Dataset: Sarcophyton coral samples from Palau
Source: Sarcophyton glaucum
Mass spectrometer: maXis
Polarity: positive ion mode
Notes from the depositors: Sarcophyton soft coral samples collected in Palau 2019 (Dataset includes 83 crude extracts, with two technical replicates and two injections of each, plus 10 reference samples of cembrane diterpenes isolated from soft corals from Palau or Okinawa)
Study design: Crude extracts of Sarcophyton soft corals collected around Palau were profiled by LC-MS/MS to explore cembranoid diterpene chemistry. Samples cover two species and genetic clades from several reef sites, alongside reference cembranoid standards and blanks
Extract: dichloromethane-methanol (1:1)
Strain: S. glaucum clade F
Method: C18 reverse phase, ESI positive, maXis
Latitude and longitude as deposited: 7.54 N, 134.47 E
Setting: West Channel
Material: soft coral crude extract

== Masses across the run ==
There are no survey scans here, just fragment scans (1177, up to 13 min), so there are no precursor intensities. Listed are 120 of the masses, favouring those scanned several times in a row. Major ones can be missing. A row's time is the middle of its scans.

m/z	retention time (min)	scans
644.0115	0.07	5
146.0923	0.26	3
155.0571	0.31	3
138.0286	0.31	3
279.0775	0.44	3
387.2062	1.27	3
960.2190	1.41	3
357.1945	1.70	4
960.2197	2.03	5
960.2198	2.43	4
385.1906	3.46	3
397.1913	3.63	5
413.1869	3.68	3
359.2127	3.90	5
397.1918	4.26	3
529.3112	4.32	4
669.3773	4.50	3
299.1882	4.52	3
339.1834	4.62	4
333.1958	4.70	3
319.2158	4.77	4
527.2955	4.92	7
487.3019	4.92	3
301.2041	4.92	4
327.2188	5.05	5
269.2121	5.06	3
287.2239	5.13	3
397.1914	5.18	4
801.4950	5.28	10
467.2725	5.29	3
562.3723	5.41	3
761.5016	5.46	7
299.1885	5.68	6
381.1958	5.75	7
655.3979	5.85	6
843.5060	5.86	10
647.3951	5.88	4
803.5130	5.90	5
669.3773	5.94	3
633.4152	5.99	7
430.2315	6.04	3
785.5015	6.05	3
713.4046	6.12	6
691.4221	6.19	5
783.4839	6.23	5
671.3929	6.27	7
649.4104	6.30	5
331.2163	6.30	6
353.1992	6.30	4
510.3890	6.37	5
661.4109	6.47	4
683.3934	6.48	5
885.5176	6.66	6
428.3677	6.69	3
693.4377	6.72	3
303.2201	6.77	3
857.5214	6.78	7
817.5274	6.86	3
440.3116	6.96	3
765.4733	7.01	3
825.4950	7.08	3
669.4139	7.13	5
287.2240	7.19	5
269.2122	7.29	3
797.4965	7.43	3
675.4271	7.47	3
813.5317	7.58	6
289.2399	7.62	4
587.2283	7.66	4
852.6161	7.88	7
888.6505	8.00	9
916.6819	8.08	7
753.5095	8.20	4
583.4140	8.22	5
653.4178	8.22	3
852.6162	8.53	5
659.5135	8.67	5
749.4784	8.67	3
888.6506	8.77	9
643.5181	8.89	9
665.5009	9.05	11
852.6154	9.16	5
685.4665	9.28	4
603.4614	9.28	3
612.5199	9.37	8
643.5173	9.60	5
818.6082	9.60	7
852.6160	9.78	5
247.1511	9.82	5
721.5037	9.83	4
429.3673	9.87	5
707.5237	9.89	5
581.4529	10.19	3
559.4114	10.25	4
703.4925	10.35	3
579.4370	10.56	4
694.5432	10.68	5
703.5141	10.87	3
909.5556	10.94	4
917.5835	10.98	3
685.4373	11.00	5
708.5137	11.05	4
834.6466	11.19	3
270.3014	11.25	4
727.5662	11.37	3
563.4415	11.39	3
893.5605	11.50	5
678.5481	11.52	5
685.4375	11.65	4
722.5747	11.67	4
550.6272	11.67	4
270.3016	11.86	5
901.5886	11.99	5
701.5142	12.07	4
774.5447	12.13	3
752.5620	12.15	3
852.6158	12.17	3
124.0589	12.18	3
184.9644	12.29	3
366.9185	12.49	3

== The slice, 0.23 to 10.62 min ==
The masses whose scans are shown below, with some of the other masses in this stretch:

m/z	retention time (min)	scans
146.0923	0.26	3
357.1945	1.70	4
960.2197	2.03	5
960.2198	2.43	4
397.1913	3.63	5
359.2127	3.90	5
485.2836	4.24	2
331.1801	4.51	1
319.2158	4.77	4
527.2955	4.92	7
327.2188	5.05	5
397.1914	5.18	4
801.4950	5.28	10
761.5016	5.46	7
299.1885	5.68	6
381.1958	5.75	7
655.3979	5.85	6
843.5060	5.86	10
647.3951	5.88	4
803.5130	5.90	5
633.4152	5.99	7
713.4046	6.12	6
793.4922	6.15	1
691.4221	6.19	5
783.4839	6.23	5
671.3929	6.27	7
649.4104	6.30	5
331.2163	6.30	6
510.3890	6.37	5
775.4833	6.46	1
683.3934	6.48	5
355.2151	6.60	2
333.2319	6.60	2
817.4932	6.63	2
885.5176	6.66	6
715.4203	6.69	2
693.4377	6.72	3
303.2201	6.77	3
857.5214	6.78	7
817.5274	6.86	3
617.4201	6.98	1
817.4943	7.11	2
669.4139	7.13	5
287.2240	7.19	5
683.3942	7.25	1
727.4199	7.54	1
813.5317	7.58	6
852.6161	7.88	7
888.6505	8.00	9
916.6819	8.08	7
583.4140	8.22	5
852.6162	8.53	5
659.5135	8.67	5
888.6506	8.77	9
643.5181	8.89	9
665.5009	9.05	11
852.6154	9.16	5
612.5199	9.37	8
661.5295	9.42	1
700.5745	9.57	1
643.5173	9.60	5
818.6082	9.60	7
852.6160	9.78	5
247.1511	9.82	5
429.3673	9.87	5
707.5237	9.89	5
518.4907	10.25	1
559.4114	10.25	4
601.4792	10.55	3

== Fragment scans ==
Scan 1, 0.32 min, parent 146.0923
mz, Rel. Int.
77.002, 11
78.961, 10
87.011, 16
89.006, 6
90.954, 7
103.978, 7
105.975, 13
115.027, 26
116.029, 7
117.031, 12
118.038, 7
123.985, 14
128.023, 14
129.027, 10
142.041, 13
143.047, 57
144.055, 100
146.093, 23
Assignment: Formula: undetermined. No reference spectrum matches.

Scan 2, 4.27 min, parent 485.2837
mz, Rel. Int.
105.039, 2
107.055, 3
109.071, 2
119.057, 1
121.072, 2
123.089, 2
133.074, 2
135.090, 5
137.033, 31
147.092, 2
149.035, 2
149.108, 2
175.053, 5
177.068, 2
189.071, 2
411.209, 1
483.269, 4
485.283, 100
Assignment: By mass alone: 149.108 C9H13N2+, 147.092 C9H11N2+. Formula: undetermined. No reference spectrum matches.

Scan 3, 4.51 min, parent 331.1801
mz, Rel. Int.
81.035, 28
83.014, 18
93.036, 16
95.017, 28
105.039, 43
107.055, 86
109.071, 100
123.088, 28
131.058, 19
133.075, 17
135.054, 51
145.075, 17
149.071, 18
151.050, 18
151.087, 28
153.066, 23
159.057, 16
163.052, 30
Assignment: By mass alone: 153.066 C7H9N2O2+, 151.087 C8H11N2O+. Formula: undetermined. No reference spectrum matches.

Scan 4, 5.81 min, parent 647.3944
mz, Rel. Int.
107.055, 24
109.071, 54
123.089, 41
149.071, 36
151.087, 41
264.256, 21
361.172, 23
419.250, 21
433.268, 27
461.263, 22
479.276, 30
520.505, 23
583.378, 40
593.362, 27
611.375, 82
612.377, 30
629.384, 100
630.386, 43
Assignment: Mass differences fit H2O to 629.384, 3 H2O to 593.362, CH2O2 + H2O to 583.378. By mass alone: 151.087 C8H11N2O+. Formula: undetermined. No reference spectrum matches.

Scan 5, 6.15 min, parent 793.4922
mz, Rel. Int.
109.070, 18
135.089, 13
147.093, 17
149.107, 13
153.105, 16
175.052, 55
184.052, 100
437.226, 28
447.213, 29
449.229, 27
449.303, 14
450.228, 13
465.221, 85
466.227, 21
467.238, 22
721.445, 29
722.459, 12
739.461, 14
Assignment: By mass alone: 149.107 C9H13N2+. Formula: undetermined. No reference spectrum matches.

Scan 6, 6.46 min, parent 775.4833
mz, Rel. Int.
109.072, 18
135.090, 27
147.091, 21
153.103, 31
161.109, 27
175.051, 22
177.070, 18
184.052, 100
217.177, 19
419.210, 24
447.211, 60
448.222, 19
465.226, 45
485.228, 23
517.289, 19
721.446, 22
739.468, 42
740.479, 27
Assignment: By mass alone: 153.103 C8H13N2O+, 147.091 C9H11N2+. Formula: undetermined. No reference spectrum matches.

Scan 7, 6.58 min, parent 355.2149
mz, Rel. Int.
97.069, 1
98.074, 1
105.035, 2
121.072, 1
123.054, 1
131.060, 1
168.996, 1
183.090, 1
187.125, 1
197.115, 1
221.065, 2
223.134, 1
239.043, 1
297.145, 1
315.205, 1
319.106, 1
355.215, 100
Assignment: Ion formula probably C23H28N2Na+. A better scan would help confirm this.

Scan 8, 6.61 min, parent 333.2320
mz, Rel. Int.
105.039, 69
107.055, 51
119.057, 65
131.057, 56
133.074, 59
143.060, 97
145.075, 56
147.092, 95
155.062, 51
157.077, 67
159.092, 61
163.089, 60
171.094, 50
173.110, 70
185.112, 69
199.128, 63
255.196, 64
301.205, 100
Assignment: Mass differences fit CH4O to 301.205. By mass alone: 159.092 C10H11N2+, 147.092 C9H11N2+. Formula: undetermined. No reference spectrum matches.

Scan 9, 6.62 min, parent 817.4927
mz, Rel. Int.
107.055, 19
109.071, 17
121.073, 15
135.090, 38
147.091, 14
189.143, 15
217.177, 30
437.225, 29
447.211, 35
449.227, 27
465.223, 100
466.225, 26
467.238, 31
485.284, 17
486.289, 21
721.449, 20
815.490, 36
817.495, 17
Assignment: Formula: undetermined. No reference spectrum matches.

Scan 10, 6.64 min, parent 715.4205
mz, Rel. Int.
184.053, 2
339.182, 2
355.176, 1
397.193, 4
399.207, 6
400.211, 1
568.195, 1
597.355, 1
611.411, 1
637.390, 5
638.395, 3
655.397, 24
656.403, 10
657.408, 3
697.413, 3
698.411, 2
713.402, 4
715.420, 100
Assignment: Ion formula probably C42H60NaO8+. Another ion of the same compound would help confirm this. Confidence 0.52.
Peak assignments: 597.355 C37H50NaO5+; 611.411 C41H55O4+; 637.390 C42H53O5+; 655.397 C40H56NaO6+ (loss of C2H4O2); 715.420 precursor

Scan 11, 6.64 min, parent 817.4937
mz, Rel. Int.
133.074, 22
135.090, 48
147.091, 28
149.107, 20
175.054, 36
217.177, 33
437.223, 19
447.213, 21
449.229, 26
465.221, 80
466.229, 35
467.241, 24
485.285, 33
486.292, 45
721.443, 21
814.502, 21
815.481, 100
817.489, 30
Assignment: By mass alone: 149.107 C9H13N2+, 147.091 C9H11N2+. Formula: undetermined. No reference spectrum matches.

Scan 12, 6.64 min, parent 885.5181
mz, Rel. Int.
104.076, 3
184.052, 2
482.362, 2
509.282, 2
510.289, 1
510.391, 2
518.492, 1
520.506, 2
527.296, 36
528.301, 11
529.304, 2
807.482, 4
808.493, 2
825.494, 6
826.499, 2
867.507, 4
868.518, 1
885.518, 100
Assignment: Mass differences fit H2O to 867.507, C2H4O2 to 825.494. Formula: undetermined. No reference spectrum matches.

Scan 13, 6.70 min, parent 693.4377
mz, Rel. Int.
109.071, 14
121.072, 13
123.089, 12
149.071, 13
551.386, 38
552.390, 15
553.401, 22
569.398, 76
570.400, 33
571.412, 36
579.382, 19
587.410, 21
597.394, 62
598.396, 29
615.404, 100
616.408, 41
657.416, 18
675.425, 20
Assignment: Ion formula probably C42H61O8+. Confidence 0.59.
Peak assignments: 551.386 C39H51O2+; 569.398 C39H53O3+; 579.382 C40H51O3+; 587.410 C39H55O4+; 597.394 C40H53O4+; 615.404 C40H55O5+ (loss of C2H6O3); 657.416 C42H57O6+ (loss of 2 H2O); 675.425 C42H59O7+ (loss of H2O)
Candidates for C42H60O8 [M+H]+, with the chance of each: CC(=O)OC1CC(C)=CCCC(C)CC(=O)CC23C(=O)OC(C1C(C)C)C2CC(C)=C1CCC2=CCCC(C)(OC2=O)C(O)CCC(C)=CC13 (0.22); something else (0.78)

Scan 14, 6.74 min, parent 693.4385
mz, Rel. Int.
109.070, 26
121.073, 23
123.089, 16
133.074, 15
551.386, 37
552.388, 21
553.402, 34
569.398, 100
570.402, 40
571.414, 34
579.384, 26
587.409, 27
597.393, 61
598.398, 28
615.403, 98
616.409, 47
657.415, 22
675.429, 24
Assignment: Ion formula probably C42H61O8+.

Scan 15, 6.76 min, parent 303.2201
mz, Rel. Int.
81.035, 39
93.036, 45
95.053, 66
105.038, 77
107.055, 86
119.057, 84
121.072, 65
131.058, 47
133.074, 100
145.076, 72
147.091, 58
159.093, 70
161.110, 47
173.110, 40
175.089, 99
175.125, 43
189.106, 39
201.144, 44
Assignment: Formula: undetermined. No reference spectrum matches.

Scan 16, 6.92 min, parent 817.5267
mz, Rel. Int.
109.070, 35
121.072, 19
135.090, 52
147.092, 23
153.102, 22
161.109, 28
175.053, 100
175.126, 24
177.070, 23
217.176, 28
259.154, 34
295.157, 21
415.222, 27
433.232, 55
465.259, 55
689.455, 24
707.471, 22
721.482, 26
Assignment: By mass alone: 153.102 C8H13N2O+, 147.092 C9H11N2+. Formula: undetermined. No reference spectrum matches.

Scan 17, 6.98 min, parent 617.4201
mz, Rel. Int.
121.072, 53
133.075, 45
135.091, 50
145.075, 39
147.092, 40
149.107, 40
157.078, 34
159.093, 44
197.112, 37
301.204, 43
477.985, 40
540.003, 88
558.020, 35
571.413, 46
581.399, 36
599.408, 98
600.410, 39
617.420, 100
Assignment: Mass differences fit H2O to 599.408, 2 H2O to 581.399, CH2O2 to 571.413. By mass alone: 149.107 C9H13N2+, 147.092 C9H11N2+. Formula: undetermined. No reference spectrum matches.

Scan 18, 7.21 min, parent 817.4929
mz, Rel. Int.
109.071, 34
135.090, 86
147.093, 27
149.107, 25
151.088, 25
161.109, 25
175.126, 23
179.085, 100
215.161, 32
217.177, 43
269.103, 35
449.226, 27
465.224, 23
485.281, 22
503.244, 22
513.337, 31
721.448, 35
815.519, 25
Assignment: By mass alone: 149.107 C9H13N2+. Formula: undetermined. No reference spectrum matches.

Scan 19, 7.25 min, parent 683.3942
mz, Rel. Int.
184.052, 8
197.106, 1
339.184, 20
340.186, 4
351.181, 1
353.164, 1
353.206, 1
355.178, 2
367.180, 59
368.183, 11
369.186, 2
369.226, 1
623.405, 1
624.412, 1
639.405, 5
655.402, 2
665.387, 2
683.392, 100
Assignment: Formula: undetermined. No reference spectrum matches.

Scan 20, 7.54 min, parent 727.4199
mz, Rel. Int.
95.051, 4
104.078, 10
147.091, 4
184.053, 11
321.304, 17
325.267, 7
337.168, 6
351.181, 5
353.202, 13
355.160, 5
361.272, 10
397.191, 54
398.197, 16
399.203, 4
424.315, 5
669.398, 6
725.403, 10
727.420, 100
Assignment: By mass alone: 147.091 C9H11N2+. Formula: undetermined. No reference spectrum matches.

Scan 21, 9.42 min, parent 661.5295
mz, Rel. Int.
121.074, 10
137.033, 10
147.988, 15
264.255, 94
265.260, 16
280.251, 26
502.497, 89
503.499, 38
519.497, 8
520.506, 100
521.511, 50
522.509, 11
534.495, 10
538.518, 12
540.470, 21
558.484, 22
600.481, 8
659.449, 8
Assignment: The ion is C36H74N2O6P+.

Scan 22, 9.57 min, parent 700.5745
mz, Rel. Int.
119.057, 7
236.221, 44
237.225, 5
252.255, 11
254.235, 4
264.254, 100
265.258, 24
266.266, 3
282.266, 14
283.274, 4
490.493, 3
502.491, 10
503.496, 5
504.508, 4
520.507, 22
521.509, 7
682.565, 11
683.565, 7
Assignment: Ion formula probably C40H78NO8+. Much of the strong signal is not assigned to this ion.

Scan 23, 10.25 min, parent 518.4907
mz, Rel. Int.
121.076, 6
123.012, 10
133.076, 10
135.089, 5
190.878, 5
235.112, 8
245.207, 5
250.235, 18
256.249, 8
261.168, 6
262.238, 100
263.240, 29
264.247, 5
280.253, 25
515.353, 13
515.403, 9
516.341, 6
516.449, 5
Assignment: By mass alone: 133.076 C8H9N2+, 121.076 C7H9N2+. Formula: undetermined. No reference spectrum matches.

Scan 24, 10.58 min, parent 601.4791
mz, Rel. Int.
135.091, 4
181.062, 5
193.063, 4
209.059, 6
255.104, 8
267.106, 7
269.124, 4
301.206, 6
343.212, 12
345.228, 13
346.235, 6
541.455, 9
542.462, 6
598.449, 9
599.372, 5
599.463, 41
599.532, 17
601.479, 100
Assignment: By mass alone: 135.091 C8H11N2+. Formula: undetermined. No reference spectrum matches.

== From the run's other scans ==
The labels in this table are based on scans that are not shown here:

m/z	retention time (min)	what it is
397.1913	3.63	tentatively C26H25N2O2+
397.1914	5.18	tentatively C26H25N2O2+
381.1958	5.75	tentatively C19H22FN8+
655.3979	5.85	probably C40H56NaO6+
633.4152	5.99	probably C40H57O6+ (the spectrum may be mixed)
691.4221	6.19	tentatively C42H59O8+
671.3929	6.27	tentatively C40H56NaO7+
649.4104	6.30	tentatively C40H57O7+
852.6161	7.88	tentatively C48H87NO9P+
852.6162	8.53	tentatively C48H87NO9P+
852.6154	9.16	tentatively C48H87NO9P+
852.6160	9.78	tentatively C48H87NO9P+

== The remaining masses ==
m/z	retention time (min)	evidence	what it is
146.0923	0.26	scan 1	not assigned
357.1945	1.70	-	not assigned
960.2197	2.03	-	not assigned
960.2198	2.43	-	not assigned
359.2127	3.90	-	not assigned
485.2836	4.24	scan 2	not assigned
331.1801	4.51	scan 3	not assigned
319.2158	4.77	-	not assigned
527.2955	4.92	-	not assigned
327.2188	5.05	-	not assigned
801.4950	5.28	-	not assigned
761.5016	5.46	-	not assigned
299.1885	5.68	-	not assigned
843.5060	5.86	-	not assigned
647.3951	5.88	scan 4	not assigned
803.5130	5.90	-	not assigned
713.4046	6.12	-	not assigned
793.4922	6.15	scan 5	not assigned
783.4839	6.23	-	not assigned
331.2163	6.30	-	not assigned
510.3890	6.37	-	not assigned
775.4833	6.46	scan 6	not assigned
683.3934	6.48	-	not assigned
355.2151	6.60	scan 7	tentatively C23H28N2Na+
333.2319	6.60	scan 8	not assigned
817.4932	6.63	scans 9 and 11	not assigned
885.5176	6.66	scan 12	not assigned
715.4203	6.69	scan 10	tentatively C42H60NaO8+
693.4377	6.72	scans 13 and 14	tentatively C42H61O8+
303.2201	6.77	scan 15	not assigned
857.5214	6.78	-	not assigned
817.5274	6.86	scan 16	not assigned
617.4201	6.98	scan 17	not assigned
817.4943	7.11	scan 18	not assigned
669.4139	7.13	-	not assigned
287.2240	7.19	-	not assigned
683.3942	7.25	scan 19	not assigned
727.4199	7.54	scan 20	not assigned
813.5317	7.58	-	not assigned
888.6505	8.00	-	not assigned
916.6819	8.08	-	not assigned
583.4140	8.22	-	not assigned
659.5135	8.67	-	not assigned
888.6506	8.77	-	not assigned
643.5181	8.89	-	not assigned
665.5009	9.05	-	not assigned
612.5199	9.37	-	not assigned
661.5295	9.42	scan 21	probably C36H74N2O6P+
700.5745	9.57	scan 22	tentatively C40H78NO8+ (the spectrum may be mixed)
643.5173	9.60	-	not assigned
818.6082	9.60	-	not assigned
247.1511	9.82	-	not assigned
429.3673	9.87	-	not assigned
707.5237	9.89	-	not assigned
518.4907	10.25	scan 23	not assigned
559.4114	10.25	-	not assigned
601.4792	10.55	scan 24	not assigned